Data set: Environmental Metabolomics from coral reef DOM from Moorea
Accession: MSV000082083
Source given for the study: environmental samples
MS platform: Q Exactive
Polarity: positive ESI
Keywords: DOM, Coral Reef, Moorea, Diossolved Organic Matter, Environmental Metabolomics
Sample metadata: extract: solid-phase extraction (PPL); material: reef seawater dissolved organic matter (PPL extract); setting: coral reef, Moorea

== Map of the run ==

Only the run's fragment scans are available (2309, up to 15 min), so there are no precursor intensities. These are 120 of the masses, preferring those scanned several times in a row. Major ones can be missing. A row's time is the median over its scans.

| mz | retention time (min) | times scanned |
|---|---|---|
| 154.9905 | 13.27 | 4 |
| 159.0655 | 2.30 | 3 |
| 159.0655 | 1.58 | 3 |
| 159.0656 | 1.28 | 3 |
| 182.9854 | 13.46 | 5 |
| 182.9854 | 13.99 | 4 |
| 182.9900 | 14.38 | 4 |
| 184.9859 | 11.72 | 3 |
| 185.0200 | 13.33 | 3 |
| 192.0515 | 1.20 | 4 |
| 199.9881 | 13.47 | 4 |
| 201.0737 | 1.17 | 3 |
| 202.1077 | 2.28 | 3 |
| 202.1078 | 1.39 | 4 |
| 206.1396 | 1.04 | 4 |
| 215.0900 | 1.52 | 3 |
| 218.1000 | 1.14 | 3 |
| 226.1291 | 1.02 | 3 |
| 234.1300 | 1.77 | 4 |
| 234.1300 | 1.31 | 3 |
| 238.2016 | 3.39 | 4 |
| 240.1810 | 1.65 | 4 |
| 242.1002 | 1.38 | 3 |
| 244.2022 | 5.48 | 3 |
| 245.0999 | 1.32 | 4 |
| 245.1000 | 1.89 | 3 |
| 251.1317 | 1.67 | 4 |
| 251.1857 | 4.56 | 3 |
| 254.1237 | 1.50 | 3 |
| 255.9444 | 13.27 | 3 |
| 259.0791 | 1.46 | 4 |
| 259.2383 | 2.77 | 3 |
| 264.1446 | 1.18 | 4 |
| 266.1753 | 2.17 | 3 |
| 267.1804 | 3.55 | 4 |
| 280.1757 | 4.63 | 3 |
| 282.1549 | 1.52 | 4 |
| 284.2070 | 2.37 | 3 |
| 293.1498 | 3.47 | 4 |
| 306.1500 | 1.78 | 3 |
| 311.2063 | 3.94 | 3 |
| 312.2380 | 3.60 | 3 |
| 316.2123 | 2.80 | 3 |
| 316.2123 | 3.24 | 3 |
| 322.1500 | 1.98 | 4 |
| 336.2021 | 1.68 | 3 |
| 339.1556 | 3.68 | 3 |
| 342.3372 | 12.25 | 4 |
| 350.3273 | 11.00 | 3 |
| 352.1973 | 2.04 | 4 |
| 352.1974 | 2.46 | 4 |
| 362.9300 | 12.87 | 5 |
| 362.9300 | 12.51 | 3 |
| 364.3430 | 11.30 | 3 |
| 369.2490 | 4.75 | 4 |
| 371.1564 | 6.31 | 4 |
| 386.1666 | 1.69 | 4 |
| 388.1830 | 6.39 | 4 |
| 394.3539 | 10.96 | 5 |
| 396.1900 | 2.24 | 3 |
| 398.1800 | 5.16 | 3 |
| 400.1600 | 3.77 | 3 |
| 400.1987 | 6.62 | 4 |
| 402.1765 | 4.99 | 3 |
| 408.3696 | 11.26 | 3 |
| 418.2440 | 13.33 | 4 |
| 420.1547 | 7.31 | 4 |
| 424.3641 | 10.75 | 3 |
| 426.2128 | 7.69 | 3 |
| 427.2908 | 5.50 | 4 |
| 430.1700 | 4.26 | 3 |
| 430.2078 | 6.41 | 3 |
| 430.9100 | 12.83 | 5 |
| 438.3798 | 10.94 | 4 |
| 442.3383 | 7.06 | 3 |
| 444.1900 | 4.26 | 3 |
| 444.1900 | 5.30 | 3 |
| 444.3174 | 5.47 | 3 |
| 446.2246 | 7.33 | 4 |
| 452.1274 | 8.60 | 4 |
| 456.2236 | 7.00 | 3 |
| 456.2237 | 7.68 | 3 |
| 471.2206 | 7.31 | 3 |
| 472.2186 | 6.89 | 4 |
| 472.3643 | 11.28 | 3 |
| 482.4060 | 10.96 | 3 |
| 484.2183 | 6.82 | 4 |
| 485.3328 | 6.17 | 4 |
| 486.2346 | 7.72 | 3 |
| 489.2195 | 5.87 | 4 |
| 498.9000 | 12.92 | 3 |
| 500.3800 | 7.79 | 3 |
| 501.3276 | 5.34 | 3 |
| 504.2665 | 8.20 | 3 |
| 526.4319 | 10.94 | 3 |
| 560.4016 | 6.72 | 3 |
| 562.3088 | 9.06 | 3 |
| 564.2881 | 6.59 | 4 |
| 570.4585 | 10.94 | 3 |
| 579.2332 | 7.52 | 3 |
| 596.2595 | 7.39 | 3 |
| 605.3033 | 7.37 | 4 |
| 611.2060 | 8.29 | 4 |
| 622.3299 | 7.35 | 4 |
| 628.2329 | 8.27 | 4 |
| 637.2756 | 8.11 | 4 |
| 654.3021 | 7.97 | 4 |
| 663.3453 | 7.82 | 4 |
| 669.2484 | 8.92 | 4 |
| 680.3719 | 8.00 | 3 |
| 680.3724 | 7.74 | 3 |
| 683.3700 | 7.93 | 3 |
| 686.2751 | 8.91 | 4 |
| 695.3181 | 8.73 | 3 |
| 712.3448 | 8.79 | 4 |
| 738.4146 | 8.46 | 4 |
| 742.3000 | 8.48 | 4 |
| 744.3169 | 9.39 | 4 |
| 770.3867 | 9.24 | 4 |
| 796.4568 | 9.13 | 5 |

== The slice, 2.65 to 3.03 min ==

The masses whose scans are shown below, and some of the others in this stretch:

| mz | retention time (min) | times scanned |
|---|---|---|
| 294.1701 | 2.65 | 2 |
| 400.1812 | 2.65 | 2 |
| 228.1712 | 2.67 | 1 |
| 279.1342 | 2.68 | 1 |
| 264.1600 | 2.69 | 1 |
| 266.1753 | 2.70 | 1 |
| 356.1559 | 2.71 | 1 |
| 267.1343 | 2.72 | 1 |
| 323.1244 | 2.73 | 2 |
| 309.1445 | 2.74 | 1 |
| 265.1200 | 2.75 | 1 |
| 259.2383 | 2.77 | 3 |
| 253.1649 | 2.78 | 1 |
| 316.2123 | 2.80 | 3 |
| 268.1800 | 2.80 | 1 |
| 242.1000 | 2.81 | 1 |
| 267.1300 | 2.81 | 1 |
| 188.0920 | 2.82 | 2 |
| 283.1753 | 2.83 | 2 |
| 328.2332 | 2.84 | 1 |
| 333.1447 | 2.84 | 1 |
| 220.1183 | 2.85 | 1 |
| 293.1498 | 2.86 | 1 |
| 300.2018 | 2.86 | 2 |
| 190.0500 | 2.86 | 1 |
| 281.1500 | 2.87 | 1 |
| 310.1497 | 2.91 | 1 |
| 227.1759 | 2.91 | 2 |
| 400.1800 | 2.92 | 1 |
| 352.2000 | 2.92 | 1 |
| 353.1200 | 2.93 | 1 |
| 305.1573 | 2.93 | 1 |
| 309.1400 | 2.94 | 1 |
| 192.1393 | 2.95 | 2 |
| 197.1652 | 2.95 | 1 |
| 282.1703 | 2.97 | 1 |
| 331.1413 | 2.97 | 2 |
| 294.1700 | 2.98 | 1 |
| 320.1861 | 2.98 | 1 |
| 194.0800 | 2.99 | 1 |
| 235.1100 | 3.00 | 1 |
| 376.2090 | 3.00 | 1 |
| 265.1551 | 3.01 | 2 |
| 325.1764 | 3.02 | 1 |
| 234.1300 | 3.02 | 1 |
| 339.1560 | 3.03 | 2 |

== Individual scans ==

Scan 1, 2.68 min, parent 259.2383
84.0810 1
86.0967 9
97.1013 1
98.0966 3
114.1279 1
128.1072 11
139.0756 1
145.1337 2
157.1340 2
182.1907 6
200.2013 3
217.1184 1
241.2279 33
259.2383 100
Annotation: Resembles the [M+H]+ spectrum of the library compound (CC(=O)NCCCCCNC(C)CO, m/z 203.1754); the precursor differs by +C4H8. That gives C14H30N2O2 ([M+H]+).
Fragment ions: 259.2383: precursor; 241.2279: C14H29N2O+ (loss of H2O); 200.2013: C12H26NO+ (loss of C2H5NO); 182.1907: C12H24N+ (loss of C2H7NO2); 145.1337: C7H17N2O+; 128.1072: C7H14NO+; 86.0967: C5H12N+; 84.0810: C5H10N+

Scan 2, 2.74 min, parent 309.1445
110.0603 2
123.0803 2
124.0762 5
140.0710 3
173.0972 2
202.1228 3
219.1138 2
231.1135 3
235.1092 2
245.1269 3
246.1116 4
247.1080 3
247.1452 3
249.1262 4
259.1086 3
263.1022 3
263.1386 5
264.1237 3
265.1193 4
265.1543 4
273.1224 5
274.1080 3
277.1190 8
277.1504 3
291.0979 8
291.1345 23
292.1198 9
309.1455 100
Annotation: Ion formula C15H21N2O5+; adduct and structure open. Confidence 1.00.
Fragment ions: 309.1455: precursor; 291.1345: C15H19N2O4+ (loss of H2O); 277.1190: C14H17N2O4+ (loss of CH4O); 274.1080: C15H16NO4+ (loss of H2O + NH3); 265.1543: C14H21N2O3+ (loss of CO2); 265.1193: C13H17N2O4+ (loss of C2H4O); 264.1237: C14H18NO4+ (loss of CH3NO); 263.1386: C14H19N2O3+ (loss of CH2O2); 263.1022: C13H15N2O4+ (loss of C2H6O); 259.1086: C14H15N2O3+; 247.1452: C14H19N2O2+ (loss of CH2O3); 247.1080: C13H15N2O3+ (loss of C2H6O2); 246.1116: C14H16NO3+ (loss of CH5NO2); 231.1135: C13H15N2O2+ (loss of C2H6O3); 219.1138: C12H15N2O2+ (loss of C3H6O3); 202.1228: C13H16NO+; 173.0972: C12H13O+; 140.0710: C7H10NO2+; 124.0762: C7H10NO+; 123.0803: C8H11O+; 110.0603: C6H8NO+

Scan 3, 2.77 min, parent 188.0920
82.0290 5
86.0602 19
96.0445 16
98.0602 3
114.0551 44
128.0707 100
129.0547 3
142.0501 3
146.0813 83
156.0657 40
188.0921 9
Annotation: Ion formula C8H14NO4+; adduct and structure open. Confidence 1.00.
Fragment ions: 188.0921: precursor; 156.0657: C7H10NO3+ (loss of CH4O); 146.0813: C6H12NO3+ (loss of C2H2O); 128.0707: C6H10NO2+ (loss of C2H4O2); 114.0551: C5H8NO2+ (loss of C3H6O2); 96.0445: C5H6NO+ (loss of C3H8O3); 86.0602: C4H8NO+; 82.0290: C4H4NO+

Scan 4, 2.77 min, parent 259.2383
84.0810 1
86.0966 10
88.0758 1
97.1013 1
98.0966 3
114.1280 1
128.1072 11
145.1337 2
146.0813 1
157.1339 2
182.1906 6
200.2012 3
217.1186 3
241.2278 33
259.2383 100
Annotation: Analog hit: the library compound | CC(=O)NCCCCCNC(C)CO | [M+H]+ | delta +56.0626 | +C4H8. Likely C14H30N2O2, observed as [M+H]+. The scaffold is a hypothesis.
Fragment ions: 259.2383: precursor; 241.2278: C14H29N2O+ (loss of H2O); 200.2012: C12H26NO+ (loss of C2H5NO); 182.1906: C12H24N+ (loss of C2H7NO2); 145.1337: C7H17N2O+; 128.1072: C7H14NO+; 86.0966: C5H12N+; 84.0810: C5H10N+

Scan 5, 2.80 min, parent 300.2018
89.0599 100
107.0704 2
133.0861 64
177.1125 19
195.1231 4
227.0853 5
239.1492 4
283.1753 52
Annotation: [M+NH4]+ of C12H26O7: Hexaethylene glycol, OCCOCCOCCOCCOCCOCCO. Confidence 0.95. Class: Organooxygen compounds.
Fragment ions: 283.1753: C12H27O7+ (loss of NH3); 239.1492: C10H23O6+ (loss of C2H7NO); 133.0861: C6H13O3+; 89.0599: C4H9O2+
Ranked candidates for C12H26O7 [M+NH4]+: Hexaethylene glycol, OCCOCCOCCOCCOCCOCCO: 0.95; not listed: 0.05

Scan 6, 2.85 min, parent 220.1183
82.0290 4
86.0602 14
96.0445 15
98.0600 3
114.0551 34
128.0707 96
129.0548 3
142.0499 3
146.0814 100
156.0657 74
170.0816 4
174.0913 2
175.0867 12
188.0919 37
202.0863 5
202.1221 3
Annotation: C9H18NO5+; most likely C9H17NO5 as [M+H]+. No structure assigned. Confidence 0.96. Class: Carboxylic acids and derivatives.
Fragment ions: 188.0919: C8H14NO4+ (loss of CH4O); 170.0816: C8H12NO3+; 156.0657: C7H10NO3+; 146.0814: C6H12NO3+ (loss of C3H6O2); 128.0707: C6H10NO2+ (loss of C3H8O3); 114.0551: C5H8NO2+; 96.0445: C5H6NO+; 86.0602: C4H8NO+

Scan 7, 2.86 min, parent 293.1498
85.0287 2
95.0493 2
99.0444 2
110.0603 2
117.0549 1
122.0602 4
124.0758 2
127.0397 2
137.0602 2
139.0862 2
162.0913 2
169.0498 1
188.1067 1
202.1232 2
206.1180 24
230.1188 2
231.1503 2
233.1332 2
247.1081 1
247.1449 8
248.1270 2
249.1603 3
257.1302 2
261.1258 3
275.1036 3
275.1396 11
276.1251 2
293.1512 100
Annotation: Ion formula C15H21N2O4+; adduct and structure open. Confidence 0.99.
Fragment ions: 293.1512: precursor; 275.1396: C15H19N2O3+ (loss of H2O); 249.1603: C14H21N2O2+ (loss of CO2); 247.1449: C14H19N2O2+ (loss of CH2O2); 247.1081: C13H15N2O3+ (loss of C2H6O); 231.1503: C14H19N2O+ (loss of CH2O3); 230.1188: C14H16NO2+ (loss of CH5NO2); 206.1180: C12H16NO2+ (loss of C3H5NO2); 202.1232: C13H16NO+ (loss of C2H5NO3); 188.1067: C12H14NO+; 169.0498: C8H9O4+; 162.0913: C10H12NO+; 139.0862: C7H11N2O+; 137.0602: C8H9O2+; 127.0397: C6H7O3+; 124.0758: C7H10NO+; 122.0602: C7H8NO+; 117.0549: C5H9O3+; 110.0603: C6H8NO+; 99.0444: C5H7O2+; 95.0493: C6H7O+; 85.0287: C4H5O2+
Ranked candidates for C15H20N2O4 [M+H]+: Epiderstatin, CC1CC(C)C(O)=NC1=CC(=O)CC1CC(=O)N=C(O)C1: 0.06; Bripiodionen, CC(C)C1OC(=C2C(=O)C(CC(N)=O)N=C2O)C=CC1C: 0.05; not listed: 0.89

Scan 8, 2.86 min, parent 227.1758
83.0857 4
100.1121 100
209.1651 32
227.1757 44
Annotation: Ion formula C12H23N2O2+; adduct and structure open. Confidence 1.00.
Fragment ions: 227.1757: precursor; 209.1651: C12H21N2O+ (loss of H2O); 100.1121: C6H14N+; 83.0857: C6H11+

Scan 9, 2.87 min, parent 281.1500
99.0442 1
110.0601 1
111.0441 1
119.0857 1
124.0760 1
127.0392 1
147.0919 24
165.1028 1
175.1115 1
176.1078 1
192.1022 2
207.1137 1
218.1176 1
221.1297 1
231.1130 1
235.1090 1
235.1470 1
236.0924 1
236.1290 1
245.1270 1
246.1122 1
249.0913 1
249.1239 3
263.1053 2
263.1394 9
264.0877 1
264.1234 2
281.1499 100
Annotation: Ion formula C14H21N2O4+; adduct and structure open. Confidence 0.91.
Fragment ions: 281.1499: precursor; 264.1234: C14H18NO4+ (loss of NH3); 263.1394: C14H19N2O3+ (loss of H2O); 249.1239: C13H17N2O3+ (loss of CH4O); 221.1297: C12H17N2O2+ (loss of C2H4O2); 218.1176: C13H16NO2+ (loss of CH5NO2); 192.1022: C11H14NO2+ (loss of C3H7NO2); 165.1028: C9H13N2O+; 147.0919: C9H11N2+

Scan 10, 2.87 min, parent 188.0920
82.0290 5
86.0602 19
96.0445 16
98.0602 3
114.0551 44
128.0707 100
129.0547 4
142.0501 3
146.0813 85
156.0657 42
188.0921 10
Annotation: Ion formula C8H14NO4+; adduct and structure open. Confidence 1.00.
Fragment ions: 188.0921: precursor; 156.0657: C7H10NO3+ (loss of CH4O); 146.0813: C6H12NO3+ (loss of C2H2O); 128.0707: C6H10NO2+ (loss of C2H4O2); 114.0551: C5H8NO2+ (loss of C3H6O2); 96.0445: C5H6NO+ (loss of C3H8O3); 86.0602: C4H8NO+; 82.0290: C4H4NO+

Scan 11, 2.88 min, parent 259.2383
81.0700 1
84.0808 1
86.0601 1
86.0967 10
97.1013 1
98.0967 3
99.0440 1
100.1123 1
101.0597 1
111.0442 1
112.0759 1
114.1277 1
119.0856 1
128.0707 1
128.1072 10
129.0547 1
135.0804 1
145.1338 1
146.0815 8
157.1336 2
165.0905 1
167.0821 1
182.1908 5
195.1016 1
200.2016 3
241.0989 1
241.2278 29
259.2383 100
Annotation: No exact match. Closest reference: a known compound, CC(=O)NCCCCCNC(C)CO ([M+H]+ 203.1754), shifted by +56.0626 (+C4H8). So [M+H]+ of C14H30N2O2. The scaffold is a hypothesis.
Fragment ions: 259.2383: precursor; 241.2278: C14H29N2O+ (loss of H2O); 200.2016: C12H26NO+ (loss of C2H5NO); 182.1908: C12H24N+ (loss of C2H7NO2); 145.1338: C7H17N2O+; 128.1072: C7H14NO+; 86.0967: C5H12N+; 84.0808: C5H10N+

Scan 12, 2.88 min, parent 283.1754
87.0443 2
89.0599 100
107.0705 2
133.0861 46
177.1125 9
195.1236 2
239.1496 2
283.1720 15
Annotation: Comes out with scan 5, and the two masses fit one molecule, C12H26O7, as [M+NH4]+ there and [M+H]+ here. Neutral formula C12H26O7 ([M+H]+); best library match Hexaethylene glycol, SMILES OCCOCCOCCOCCOCCOCCO. Isomers are not excluded. Class: Organic oxygen compounds > Organooxygen compounds.
Fragment ions: 239.1496: C10H23O6+ (loss of C2H4O); 195.1236: C8H19O5+ (loss of C4H8O2); 177.1125: C8H17O4+; 133.0861: C6H13O3+; 89.0599: C4H9O2+; 87.0443: C4H7O2+

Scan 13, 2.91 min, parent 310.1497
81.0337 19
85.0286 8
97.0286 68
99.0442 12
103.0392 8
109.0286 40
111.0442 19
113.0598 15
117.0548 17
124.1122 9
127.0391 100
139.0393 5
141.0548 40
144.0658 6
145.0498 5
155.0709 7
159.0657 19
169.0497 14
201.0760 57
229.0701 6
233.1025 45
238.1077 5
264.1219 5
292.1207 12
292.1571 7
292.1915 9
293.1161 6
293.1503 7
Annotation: C12H24NO8+; most likely C12H20O8 as [M+NH4]+. No structure assigned. Confidence 1.00.
Fragment ions: 238.1077: C12H16NO4+; 233.1025: C10H17O6+ (loss of C2H7NO2); 229.0701: C10H13O6+; 201.0760: C9H13O5+; 169.0497: C8H9O4+; 159.0657: C7H11O4+; 155.0709: C8H11O3+; 145.0498: C6H9O4+; 141.0548: C7H9O3+; 139.0393: C7H7O3+; 127.0391: C6H7O3+; 117.0548: C5H9O3+; 113.0598: C6H9O2+; 111.0442: C6H7O2+; 109.0286: C6H5O2+; 103.0392: C4H7O3+; 99.0442: C5H7O2+; 97.0286: C5H5O2+; 85.0286: C4H5O2+; 81.0337: C5H5O+

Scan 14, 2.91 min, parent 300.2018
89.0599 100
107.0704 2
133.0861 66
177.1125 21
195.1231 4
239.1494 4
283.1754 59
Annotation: [M+NH4]+ of C12H26O7: Hexaethylene glycol, OCCOCCOCCOCCOCCOCCO. Confidence 0.95. Class: Organooxygen compounds.
Fragment ions: 283.1754: C12H27O7+ (loss of NH3); 239.1494: C10H23O6+ (loss of C2H7NO); 195.1231: C8H19O5+; 133.0861: C6H13O3+; 89.0599: C4H9O2+
Ranked candidates for C12H26O7 [M+NH4]+: Hexaethylene glycol, OCCOCCOCCOCCOCCOCCO: 0.95; not listed: 0.05

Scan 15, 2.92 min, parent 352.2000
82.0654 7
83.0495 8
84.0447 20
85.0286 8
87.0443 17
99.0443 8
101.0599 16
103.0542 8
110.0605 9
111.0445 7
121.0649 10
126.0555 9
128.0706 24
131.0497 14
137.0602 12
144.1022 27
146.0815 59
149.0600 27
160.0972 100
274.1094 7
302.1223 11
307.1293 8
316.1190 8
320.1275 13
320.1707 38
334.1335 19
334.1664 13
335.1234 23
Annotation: Best ion formula, uncertain: C19H27N3NaO2+. Confidence 0.53.
Fragment ions: 149.0600: C9H9O2+; 144.1022: C7H14NO2+; 137.0602: C8H9O2+; 131.0497: C9H7O+; 128.0706: C6H10NO2+; 126.0555: C6H8NO2+; 121.0649: C8H9O+; 111.0445: C6H7O2+; 110.0605: C6H8NO+; 103.0542: C8H7+; 101.0599: C5H9O2+; 99.0443: C5H7O2+; 87.0443: C4H7O2+; 85.0286: C4H5O2+; 84.0447: C4H6NO+; 83.0495: C5H7O+; 82.0654: C5H8N+

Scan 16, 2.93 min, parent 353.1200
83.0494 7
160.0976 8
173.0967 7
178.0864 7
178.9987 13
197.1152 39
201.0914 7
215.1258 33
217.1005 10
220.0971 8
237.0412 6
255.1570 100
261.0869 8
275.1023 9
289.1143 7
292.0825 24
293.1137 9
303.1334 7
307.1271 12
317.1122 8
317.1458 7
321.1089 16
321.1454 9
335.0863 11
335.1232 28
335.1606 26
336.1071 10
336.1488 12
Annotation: Small ions: 160.0976 C7H14NO3+, 83.0494 C5H7O+. No formula scored well. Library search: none.

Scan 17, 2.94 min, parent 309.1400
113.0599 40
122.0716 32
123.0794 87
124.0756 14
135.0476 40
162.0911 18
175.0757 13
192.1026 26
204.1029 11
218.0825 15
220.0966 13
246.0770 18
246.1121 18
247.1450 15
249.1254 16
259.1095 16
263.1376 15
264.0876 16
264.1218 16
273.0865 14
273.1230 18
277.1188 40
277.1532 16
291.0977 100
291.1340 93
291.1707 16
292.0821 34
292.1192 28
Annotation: Reads as metal adduct ion. Confidence 0.64.

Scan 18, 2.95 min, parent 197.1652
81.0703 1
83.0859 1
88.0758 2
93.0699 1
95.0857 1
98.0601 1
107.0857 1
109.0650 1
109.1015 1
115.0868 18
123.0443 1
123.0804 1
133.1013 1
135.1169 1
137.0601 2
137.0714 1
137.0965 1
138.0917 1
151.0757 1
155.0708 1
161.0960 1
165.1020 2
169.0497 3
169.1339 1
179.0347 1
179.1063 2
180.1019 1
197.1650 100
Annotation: Best ion formula, uncertain: C11H21N2O+. Confidence 0.79.
Fragment ions: 197.1650: precursor; 169.1339: C9H17N2O+ (loss of C2H4); 137.0965: C9H13O+ (loss of C2H8N2); 135.1169: C10H15+ (loss of CH6N2O); 133.1013: C10H13+; 123.0804: C8H11O+ (loss of C3H10N2); 115.0868: C5H11N2O+ (loss of C6H10); 109.1015: C8H13+ (loss of C3H8N2O); 109.0650: C7H9O+ (loss of C4H12N2); 107.0857: C8H11+ (loss of C3H10N2O); 98.0601: C5H8NO+ (loss of C6H13N); 93.0699: C7H9+; 88.0758: C4H10NO+; 83.0859: C6H11+; 81.0703: C6H9+

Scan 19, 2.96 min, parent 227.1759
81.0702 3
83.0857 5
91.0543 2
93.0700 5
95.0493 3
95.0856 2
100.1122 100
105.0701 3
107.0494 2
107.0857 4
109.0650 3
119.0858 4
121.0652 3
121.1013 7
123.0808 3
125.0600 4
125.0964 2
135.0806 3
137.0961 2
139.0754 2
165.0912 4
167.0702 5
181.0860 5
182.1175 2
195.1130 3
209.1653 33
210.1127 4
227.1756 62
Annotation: Best ion formula, uncertain: C12H23N2O2+. Confidence 0.88.
Fragment ions: 227.1756: precursor; 209.1653: C12H21N2O+ (loss of H2O); 121.1013: C9H13+; 119.0858: C9H11+; 100.1122: C6H14N+; 93.0700: C7H9+; 83.0857: C6H11+

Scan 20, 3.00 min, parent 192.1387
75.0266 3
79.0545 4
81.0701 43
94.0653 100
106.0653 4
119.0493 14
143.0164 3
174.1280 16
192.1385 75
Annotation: C12H18NO+; most likely C12H17NO as [M+H]+. No structure assigned. Confidence 0.97.
Fragment ions: 192.1385: precursor; 174.1280: C12H16N+ (loss of H2O); 119.0493: C8H7O+ (loss of C4H11N); 106.0653: C7H8N+ (loss of C5H10O); 94.0653: C6H8N+ (loss of C6H10O); 81.0701: C6H9+

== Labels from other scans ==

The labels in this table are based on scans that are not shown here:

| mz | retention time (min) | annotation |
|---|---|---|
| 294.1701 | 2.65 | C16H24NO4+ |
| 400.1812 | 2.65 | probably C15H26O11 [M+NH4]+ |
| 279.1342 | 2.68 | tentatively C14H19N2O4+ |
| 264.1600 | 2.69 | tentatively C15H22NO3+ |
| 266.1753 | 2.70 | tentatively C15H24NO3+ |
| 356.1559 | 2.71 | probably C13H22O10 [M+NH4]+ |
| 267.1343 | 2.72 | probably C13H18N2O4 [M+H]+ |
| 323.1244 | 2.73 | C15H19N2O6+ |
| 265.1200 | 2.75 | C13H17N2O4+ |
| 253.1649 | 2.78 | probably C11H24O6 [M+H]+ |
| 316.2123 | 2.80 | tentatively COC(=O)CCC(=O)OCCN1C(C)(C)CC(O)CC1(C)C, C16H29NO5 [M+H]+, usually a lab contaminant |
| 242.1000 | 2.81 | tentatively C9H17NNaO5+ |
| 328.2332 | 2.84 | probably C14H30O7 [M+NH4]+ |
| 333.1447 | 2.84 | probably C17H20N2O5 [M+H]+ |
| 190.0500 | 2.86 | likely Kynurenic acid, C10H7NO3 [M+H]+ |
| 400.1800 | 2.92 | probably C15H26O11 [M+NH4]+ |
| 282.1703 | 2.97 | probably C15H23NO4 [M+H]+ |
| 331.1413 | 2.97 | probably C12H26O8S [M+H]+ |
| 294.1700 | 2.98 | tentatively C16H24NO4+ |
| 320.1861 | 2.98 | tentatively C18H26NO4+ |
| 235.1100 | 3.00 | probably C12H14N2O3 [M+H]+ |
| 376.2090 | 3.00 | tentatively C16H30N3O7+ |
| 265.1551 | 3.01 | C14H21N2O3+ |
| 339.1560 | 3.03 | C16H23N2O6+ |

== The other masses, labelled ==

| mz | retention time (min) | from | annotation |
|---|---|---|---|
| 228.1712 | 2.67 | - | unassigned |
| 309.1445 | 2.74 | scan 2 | C15H21N2O5+ |
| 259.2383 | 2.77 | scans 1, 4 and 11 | probably C14H30N2O2 [M+H]+ |
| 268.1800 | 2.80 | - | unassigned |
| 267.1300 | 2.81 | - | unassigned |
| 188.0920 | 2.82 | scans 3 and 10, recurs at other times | C8H14NO4+ (perhaps background, or a peak's tail) |
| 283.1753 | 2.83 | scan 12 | putatively Hexaethylene glycol, C12H26O7 [M+H]+, usually a lab contaminant |
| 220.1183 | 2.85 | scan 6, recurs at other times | probably C9H17NO5 [M+H]+ (perhaps background, or a peak's tail) |
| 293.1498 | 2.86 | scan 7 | C15H21N2O4+ |
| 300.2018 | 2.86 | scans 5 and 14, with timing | probably [M+NH4]+ of the molecule that gives 283.1753 (putatively Hexaethylene glycol), usually a lab contaminant |
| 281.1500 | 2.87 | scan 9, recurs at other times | C14H21N2O4+ (perhaps background, or a peak's tail) |
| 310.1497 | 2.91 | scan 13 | probably C12H20O8 [M+NH4]+ |
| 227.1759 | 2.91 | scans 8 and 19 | C12H23N2O2+ |
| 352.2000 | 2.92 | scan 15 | tentatively C19H27N3NaO2+ |
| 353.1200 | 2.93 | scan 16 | unassigned |
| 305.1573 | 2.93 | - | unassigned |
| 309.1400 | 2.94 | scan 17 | probably a metal adduct ion |
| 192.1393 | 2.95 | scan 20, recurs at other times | probably C12H17NO [M+H]+ (perhaps background, or a peak's tail) |
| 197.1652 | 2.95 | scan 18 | tentatively C11H21N2O+ |
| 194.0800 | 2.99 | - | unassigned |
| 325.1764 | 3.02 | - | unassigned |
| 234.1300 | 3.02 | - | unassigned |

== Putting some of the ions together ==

- At 2.83 min, 2 masses probably come from one molecule, putatively Hexaethylene glycol (C12H26O7), usually a lab contaminant: 283.1753 [M+H]+ and 300.2018 [M+NH4]+.